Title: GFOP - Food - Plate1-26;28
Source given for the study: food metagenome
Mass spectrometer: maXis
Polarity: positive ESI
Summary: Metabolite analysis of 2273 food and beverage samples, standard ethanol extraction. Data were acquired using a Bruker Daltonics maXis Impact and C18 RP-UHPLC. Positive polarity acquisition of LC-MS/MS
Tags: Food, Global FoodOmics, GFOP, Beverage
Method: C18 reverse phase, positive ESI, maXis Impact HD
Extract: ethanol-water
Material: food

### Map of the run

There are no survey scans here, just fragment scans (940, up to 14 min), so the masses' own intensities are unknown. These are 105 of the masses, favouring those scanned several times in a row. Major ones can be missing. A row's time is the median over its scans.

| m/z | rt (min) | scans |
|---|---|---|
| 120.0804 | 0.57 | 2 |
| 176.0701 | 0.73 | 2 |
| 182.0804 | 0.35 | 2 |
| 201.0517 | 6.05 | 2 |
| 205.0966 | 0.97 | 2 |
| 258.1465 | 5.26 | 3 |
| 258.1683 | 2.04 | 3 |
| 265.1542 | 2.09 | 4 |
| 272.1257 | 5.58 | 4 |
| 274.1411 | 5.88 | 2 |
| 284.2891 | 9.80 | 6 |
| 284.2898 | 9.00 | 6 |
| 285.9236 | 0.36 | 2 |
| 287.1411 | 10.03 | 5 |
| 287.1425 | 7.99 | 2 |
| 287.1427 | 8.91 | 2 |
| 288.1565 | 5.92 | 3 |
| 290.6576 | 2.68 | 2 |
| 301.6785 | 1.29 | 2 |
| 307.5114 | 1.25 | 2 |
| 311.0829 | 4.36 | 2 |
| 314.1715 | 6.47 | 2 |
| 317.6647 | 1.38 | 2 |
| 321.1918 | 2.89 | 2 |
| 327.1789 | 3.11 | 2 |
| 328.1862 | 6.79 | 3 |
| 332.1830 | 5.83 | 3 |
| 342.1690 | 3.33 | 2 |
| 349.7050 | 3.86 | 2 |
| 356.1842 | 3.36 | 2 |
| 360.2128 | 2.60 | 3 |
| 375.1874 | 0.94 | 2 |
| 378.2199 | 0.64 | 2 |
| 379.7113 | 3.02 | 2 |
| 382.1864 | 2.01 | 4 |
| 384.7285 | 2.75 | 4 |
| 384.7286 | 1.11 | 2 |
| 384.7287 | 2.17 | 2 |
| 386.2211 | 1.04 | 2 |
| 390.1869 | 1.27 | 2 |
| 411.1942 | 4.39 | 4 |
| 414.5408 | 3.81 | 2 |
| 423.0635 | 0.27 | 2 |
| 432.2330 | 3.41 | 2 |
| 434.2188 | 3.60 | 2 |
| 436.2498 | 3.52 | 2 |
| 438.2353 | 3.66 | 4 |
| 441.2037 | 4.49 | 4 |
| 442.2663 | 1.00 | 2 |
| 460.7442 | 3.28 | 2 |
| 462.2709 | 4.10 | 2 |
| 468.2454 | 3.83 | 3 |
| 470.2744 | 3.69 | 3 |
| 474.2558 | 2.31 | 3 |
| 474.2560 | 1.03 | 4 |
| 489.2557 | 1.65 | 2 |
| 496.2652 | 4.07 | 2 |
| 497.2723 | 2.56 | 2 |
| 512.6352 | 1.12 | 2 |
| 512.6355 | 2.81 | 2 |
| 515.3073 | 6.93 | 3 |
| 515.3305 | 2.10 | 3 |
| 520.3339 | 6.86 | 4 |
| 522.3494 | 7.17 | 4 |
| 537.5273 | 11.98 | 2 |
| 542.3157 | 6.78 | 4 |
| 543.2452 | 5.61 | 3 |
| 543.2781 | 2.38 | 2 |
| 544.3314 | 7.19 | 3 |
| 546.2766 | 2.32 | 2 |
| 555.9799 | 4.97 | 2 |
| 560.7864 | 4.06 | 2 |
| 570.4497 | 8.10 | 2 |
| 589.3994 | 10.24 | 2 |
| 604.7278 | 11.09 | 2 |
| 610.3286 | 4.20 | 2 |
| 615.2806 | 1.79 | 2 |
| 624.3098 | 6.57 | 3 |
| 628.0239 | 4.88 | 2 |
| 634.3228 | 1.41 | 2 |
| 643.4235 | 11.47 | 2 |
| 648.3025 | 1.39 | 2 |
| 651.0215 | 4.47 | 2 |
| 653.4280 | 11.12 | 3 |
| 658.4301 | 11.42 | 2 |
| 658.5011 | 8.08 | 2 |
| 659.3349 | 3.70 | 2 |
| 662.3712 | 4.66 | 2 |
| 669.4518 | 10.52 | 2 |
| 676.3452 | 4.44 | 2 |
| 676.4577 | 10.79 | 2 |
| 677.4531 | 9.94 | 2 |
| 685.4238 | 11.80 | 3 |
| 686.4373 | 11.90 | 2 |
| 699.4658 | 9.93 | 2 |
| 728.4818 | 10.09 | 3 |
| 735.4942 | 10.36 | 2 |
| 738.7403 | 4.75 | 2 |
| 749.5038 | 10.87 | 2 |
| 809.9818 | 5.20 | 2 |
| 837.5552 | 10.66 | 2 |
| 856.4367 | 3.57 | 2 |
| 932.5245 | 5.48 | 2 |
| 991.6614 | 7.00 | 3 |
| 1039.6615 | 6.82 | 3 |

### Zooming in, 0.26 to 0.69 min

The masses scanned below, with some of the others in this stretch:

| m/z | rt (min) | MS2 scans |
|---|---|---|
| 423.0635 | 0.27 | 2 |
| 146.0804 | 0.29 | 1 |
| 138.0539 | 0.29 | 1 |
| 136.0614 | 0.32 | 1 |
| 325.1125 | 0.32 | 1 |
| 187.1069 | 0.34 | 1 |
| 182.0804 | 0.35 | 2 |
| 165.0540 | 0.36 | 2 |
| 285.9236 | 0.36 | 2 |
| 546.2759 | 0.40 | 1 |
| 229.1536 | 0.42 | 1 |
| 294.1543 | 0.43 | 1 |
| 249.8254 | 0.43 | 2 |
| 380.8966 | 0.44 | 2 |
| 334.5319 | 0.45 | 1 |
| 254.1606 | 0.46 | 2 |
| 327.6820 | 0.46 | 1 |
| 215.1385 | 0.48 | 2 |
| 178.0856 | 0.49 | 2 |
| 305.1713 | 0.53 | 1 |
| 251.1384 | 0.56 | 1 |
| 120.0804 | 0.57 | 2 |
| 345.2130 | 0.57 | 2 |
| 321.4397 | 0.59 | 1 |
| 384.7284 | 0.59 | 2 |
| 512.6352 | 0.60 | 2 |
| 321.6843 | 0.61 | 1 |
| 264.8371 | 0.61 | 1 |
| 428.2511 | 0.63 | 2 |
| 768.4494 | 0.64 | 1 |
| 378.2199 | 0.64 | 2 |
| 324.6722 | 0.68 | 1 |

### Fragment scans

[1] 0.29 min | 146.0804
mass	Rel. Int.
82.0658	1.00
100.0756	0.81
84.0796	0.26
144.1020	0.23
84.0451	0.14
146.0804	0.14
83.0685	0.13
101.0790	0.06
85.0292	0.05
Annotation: Likely formula C6H11NO3 ([M+H]+, ion C6H12NO3+).
Possible structures for C6H11NO3 [M+H]+ (probability):
CN1CC(O)CC1C(=O)O, p=30%
O=C(O)C1CCC(O)CN1, p=9%
not listed, p=61%
Assigned peaks:
m/z 82.0658 C5H8N+ (loss of CH2O2 + H2O)
m/z 84.0451 C4H6NO+ (loss of C2H6O2)
m/z 84.0796 C5H10N+ (loss of CH2O3)
m/z 85.0292 C4H5O2+ (loss of C2H7NO)
m/z 100.0756 C5H10NO+ (loss of CH2O2)
m/z 146.0804 C6H12NO3+ precursor

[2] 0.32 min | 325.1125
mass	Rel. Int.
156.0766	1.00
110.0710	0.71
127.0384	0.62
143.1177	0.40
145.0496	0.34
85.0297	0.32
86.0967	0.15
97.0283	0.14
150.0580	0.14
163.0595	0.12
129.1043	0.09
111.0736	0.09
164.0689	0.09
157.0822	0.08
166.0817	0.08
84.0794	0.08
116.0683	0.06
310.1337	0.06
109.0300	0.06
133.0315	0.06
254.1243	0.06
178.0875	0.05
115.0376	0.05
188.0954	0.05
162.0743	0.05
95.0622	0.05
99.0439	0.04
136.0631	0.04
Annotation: Losses from the precursor: C6H10O5 to 163.0595, C6H12O6 to 145.0496. By mass alone: 86.0967 C5H12N+, 84.0794 C5H10N+.

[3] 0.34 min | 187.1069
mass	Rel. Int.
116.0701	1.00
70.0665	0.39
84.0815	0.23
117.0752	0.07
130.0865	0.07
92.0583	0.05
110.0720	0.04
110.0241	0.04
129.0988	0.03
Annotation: [M+H]+ of C8H14N2O3; probably Alanyl-proline, CC(N)C(=O)N1CCCC1C(=O)O or a near isomer.
Assigned peaks:
m/z 84.0815 C5H10N+ (loss of C3H5NO3)
m/z 110.0241 C5H4NO2+
m/z 116.0701 C5H10NO2+ (loss of C3H5NO)
m/z 130.0865 C6H12NO2+ (loss of C2H3NO)

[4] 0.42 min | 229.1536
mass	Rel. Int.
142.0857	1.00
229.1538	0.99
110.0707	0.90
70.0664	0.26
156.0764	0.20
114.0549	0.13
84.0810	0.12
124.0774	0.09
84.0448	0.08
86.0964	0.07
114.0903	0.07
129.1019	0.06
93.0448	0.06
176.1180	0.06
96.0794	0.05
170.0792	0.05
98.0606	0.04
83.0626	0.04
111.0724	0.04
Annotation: Likely Tmap, CC(C(=O)N1CCCC1C(=O)[O-])[N+](C)(C)C (C11H21N2O3, [M]+).
Possible structures for C11H20N2O3 [M]+ (probability):
Tmap, CC(C(=O)N1CCCC1C(=O)[O-])[N+](C)(C)C, p=76%
not listed, p=24%
Assigned peaks:
m/z 84.0448 C4H6NO+ (loss of C7H15NO2)
m/z 84.0810 C5H10N+ (loss of C6H11NO3)
m/z 86.0964 C5H12N+ (loss of C6H9NO3)
m/z 93.0448 C5H5N2+
m/z 96.0794 C6H10N+ (loss of C5H11NO3)
m/z 98.0606 C5H8NO+ (loss of C6H13NO2)
m/z 114.0549 C5H8NO2+ (loss of C6H13NO)
m/z 114.0903 C6H12NO+ (loss of C5H9NO2)
m/z 129.1019 C6H13N2O+ (loss of C5H8O2)
m/z 142.0857 C7H12NO2+ (loss of C4H9NO)
m/z 170.0792 C8H12NO3+ (loss of C3H9N)
m/z 229.1538 C11H21N2O3+ precursor

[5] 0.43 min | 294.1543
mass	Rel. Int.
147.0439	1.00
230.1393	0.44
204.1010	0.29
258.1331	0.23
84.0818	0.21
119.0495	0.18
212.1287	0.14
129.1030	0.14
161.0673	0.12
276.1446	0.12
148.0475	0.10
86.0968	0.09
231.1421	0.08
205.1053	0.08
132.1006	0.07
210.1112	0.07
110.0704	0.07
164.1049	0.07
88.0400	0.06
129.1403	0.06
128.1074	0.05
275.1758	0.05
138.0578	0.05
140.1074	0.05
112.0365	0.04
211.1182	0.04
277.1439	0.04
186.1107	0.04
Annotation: Tentatively CC(C)CC(NC(C=O)C(O)C(O)C(O)CO)C(=O)O or a related isomer (C12H23NO7, [M+H]+). This scan alone may not settle the call.
Assigned peaks:
m/z 84.0818 C5H10N+
m/z 86.0968 C5H12N+
m/z 88.0400 C3H6NO2+
m/z 119.0495 C8H7O+
m/z 128.1074 C7H14NO+ (loss of C5H10O6)
m/z 132.1006 C6H14NO2+ (loss of C6H10O5)
m/z 140.1074 C8H14NO+ (loss of C4H10O6)
m/z 147.0439 C9H7O2+
m/z 164.1049 C10H14NO+
m/z 204.1010 C12H14NO2+
m/z 210.1112 C11H16NO3+
m/z 211.1182 C8H19O6+ (loss of C4H5NO)
m/z 212.1287 C11H18NO3+
m/z 230.1393 C11H20NO4+ (loss of CH2O2 + H2O)
m/z 258.1331 C12H20NO5+ (loss of 2 H2O)
m/z 276.1446 C12H22NO6+ (loss of H2O)

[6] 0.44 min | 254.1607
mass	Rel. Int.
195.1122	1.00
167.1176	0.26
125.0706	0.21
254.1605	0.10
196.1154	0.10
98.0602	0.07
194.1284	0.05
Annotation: Tentatively Verpacamide A, NC(N)=NCCCC1NC(=O)C2CCCN2C1=O or a related isomer (C11H19N5O2, [M+H]+).
Assigned peaks:
m/z 98.0602 C5H8NO+ (loss of C6H12N4O)
m/z 125.0706 C6H9N2O+ (loss of C5H11N3O)
m/z 167.1176 C9H15N2O+ (loss of C2H5N3O)
m/z 194.1284 C10H16N3O+ (loss of CH4N2O)
m/z 195.1122 C10H15N2O2+ (loss of CH5N3)
m/z 254.1605 C11H20N5O2+ precursor

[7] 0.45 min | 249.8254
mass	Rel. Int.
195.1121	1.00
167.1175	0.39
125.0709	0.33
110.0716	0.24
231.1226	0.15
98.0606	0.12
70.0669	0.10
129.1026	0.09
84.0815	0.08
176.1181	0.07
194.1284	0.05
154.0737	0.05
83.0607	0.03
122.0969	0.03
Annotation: Unknown.

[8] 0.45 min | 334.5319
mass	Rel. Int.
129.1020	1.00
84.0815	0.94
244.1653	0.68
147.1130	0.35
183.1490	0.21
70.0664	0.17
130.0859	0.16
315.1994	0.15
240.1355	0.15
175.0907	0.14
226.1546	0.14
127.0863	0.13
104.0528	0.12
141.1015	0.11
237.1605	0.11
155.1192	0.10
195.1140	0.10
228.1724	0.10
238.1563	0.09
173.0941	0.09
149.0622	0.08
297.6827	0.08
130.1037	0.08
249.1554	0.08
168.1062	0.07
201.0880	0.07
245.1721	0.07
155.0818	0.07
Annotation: By mass alone: 84.0815 C5H10N+. Often a marker: 84.0815 (lysine or pipecolate immonium); isomers are possible.

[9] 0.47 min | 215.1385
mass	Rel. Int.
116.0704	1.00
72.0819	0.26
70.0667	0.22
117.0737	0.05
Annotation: [M+H]+ of C10H18N2O3; probably Valylproline, CC(C)C(N)C(=O)N1CCCC1C(=O)O or a near isomer. Likely class: Carboxylic acids and derivatives.
Assigned peaks:
m/z 72.0819 C4H10N+ (loss of C6H9NO3)
m/z 116.0704 C5H10NO2+ (loss of C5H9NO)

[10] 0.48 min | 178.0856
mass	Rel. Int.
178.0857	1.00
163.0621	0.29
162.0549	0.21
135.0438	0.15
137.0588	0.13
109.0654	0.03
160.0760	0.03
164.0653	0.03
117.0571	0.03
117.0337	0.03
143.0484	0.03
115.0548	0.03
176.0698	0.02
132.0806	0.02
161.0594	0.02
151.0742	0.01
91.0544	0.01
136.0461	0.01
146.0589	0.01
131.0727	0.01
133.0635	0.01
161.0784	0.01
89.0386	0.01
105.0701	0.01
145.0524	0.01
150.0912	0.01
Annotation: Ion formula C10H12NO2+; adduct and structure open.
Assigned peaks:
m/z 91.0544 C7H7+ (loss of C3H5NO2)
m/z 109.0654 C7H9O+ (loss of C3H3NO)
m/z 115.0548 C9H7+ (loss of CH5NO2)
m/z 117.0337 C8H5O+ (loss of C2H7NO)
m/z 132.0806 C9H10N+ (loss of CH2O2)
m/z 135.0438 C8H7O2+ (loss of C2H5N)
m/z 137.0588 C8H9O2+ (loss of C2H3N)
m/z 143.0484 C10H7O+ (loss of H2O + NH3)
m/z 146.0589 C9H8NO+ (loss of CH4O)
m/z 151.0742 C9H11O2+ (loss of HCN)
m/z 160.0760 C10H10NO+ (loss of H2O)
m/z 161.0594 C10H9O2+ (loss of NH3)
m/z 162.0549 C9H8NO2+ (loss of CH4)
m/z 178.0857 C10H12NO2+ precursor

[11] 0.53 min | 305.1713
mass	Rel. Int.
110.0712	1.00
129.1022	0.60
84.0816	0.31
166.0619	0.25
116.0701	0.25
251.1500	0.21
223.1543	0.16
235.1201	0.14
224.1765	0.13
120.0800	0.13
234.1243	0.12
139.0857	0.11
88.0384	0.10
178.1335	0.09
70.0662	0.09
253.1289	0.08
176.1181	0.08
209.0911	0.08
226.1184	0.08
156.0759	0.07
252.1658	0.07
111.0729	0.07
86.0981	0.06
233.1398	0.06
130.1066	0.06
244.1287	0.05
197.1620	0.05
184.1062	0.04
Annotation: By mass alone: 116.0701 C5H10NO2+, 88.0384 C3H6NO2+, 84.0816 C5H10N+, 70.0662 C4H8N+. Often a marker: 84.0816 (lysine or pipecolate immonium); isomers are possible.

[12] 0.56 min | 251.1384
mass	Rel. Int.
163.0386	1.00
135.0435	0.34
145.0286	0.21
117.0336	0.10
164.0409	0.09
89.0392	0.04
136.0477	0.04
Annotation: Likely Caffeoyl putrescin, NCCCCNC(=O)C=Cc1ccc(O)c(O)c1 (C13H18N2O3, [M+H]+).
Possible structures for C13H18N2O3 [M+H]+ (probability):
Caffeoyl putrescin, NCCCCNC(=O)C=Cc1ccc(O)c(O)c1, p=88%
not listed, p=12%
Assigned peaks:
m/z 117.0336 C8H5O+ (loss of C5H14N2O2)
m/z 135.0435 C8H7O2+ from *C=Cc1ccc(O)c(O)c1
m/z 163.0386 C9H7O3+ caffeoyl acylium

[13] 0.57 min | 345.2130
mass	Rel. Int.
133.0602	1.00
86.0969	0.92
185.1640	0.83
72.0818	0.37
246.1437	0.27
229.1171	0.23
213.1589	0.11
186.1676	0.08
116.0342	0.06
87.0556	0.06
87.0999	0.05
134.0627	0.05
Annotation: Likely formula C15H28N4O5 ([M+H]+, ion C15H29N4O5+).
Possible structures for C15H28N4O5 [M+H]+ (probability):
Val-Leu-Asn, CC(C)CC(NC(=O)C(N)C(C)C)C(=O)NC(CC(N)=O)C(=O)O, p=21%
Val-Ile-Asn, CCC(C)C(NC(=O)C(N)C(C)C)C(=O)NC(CC(N)=O)C(=O)O, p=8%
not listed, p=71%
Assigned peaks:
m/z 72.0818 C4H10N+
m/z 86.0969 C5H12N+
m/z 87.0556 C3H7N2O+
m/z 116.0342 C4H6NO3+
m/z 133.0602 C4H9N2O3+
m/z 185.1640 C10H21N2O+ (loss of C5H8N2O4)
m/z 213.1589 C11H21N2O2+ (loss of C4H8N2O3)
m/z 229.1171 C10H17N2O4+ (loss of C5H12N2O)
m/z 246.1437 C10H20N3O4+ (loss of C5H9NO)

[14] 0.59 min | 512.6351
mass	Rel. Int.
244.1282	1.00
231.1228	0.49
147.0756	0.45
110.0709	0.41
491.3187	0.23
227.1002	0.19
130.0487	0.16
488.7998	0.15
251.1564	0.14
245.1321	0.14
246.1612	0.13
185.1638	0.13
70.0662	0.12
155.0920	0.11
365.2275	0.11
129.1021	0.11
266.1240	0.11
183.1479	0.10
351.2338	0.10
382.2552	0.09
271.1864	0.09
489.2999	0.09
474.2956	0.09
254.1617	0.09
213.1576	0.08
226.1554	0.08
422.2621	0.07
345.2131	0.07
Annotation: By mass alone: 70.0662 C4H8N+.

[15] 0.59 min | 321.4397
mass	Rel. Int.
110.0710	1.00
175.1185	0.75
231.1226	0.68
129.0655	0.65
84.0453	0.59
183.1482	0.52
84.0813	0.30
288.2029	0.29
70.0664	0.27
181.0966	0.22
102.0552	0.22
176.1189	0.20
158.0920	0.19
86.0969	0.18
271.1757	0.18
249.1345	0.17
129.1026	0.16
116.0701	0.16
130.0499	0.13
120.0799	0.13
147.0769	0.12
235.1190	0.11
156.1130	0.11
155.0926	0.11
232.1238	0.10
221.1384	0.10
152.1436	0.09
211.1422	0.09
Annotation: By mass alone: 116.0701 C5H10NO2+, 102.0552 C4H8NO2+, 86.0969 C5H12N+, 84.0813 C5H10N+, 84.0453 C4H6NO+. Often a marker: 86.0969 (leucine or isoleucine immonium), 84.0813 (lysine or pipecolate immonium), 84.0453 (glutamate or glutamine fragment); isomers are possible.

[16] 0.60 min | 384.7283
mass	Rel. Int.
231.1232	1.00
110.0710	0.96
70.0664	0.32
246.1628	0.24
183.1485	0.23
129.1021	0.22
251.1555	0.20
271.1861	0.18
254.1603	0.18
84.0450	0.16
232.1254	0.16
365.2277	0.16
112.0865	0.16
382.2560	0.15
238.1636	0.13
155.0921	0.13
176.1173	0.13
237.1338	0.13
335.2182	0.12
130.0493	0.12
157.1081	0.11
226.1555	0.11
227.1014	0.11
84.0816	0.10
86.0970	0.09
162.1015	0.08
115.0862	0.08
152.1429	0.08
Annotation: By mass alone: 152.1429 C10H18N+, 130.0493 C5H8NO3+, 115.0862 C5H11N2O+, 86.0970 C5H12N+, 84.0816 C5H10N+, 84.0450 C4H6NO+. Often a marker: 84.0450 (glutamate or glutamine fragment); isomers are possible.

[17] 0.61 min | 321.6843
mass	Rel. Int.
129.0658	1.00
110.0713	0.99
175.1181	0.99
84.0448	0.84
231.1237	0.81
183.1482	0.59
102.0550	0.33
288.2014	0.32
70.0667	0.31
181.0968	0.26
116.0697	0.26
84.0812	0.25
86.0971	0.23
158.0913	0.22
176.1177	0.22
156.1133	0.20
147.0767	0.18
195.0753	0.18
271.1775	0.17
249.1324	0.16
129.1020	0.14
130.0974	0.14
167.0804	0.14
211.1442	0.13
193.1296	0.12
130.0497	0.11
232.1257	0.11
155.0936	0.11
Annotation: By mass alone: 116.0697 C5H10NO2+, 102.0550 C4H8NO2+, 86.0971 C5H12N+, 84.0812 C5H10N+, 84.0448 C4H6NO+. Often a marker: 86.0971 (leucine or isoleucine immonium), 84.0812 (lysine or pipecolate immonium), 84.0448 (glutamate or glutamine fragment); isomers are possible.

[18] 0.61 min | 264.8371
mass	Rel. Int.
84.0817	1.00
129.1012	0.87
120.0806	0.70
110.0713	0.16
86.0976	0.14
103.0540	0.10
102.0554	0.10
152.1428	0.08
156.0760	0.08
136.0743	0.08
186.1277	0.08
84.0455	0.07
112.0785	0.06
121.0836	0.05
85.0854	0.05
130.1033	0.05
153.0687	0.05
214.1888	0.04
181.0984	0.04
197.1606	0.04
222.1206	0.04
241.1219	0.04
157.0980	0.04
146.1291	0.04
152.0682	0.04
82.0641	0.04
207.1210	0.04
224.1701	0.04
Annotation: No confident match or formula.

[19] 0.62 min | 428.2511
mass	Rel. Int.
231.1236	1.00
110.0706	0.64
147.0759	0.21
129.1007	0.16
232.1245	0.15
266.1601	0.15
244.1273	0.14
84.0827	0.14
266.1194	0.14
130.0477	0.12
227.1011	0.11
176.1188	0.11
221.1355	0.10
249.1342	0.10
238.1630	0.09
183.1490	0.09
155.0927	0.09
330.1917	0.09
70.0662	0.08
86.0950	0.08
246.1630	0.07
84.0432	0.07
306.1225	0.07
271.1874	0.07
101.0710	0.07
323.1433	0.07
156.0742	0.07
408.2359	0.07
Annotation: By mass alone: 101.0710 C4H9N2O+, 86.0950 C5H12N+, 70.0662 C4H8N+.

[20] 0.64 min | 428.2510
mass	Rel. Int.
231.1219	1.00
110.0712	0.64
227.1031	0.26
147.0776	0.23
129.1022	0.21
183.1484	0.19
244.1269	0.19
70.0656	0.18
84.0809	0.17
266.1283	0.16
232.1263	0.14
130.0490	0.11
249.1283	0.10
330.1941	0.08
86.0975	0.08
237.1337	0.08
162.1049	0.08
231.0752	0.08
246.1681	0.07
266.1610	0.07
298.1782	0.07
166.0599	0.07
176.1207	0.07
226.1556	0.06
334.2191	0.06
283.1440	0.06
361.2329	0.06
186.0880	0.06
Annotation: By mass alone: 86.0975 C5H12N+, 84.0809 C5H10N+, 70.0656 C4H8N+. Often a marker: 84.0809 (lysine or pipecolate immonium), 70.0656 (proline immonium); isomers are possible.

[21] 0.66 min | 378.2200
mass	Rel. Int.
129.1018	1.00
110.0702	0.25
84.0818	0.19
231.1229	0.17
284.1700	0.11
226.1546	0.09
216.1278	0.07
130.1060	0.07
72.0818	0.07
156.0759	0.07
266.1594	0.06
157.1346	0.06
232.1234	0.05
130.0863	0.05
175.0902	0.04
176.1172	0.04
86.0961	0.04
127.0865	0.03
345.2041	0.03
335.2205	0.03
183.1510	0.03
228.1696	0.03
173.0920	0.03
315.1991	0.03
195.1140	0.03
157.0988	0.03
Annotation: By mass alone: 84.0818 C5H10N+, 72.0818 C4H10N+. Often a marker: 84.0818 (lysine or pipecolate immonium); isomers are possible.

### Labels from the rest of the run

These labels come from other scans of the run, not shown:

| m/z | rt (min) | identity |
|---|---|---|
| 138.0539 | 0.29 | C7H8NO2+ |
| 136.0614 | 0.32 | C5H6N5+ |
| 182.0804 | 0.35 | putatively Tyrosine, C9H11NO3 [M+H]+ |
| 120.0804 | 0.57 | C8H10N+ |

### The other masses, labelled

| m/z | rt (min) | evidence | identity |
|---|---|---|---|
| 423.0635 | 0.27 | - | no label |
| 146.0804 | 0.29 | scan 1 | probably C6H11NO3 [M+H]+ |
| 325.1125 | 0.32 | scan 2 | no label |
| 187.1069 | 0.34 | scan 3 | likely Alanyl-proline or an isomer, C8H14N2O3 [M+H]+ |
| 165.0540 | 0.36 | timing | probably [M+H-NH3]+ of the molecule that gives 182.0804 (putatively Tyrosine) |
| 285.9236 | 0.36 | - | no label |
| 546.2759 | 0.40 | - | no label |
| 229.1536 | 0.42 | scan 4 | likely Tmap, C11H21N2O3 [M]+ |
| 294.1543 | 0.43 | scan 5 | tentatively CC(C)CC(NC(C=O)C(O)C(O)C(O)CO)C(=O)O or an isomer, C12H23NO7 [M+H]+ |
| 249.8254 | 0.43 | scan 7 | no label |
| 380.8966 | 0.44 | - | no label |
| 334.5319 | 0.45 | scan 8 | no label |
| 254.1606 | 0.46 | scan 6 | tentatively Verpacamide A or an isomer, C11H19N5O2 [M+H]+ |
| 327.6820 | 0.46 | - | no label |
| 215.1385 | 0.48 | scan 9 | likely Valylproline or an isomer, C10H18N2O3 [M+H]+ |
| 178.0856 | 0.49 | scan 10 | C10H12NO2+ |
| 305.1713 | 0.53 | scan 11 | no label |
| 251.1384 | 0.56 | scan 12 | likely Caffeoyl putrescin, C13H18N2O3 [M+H]+ |
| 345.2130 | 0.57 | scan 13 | probably C15H28N4O5 [M+H]+ |
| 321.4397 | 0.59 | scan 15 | no label |
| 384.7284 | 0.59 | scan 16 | no label |
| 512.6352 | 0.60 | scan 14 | no label |
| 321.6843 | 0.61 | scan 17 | no label |
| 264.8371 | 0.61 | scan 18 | no label |
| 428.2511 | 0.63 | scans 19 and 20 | no label |
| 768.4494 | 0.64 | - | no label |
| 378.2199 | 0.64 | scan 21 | no label |
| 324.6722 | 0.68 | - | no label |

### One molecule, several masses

- At 0.35 min, 2 masses probably come from one molecule, putatively Tyrosine (C9H11NO3): 182.0804 [M+H]+ and 165.0540 [M+H-NH3]+.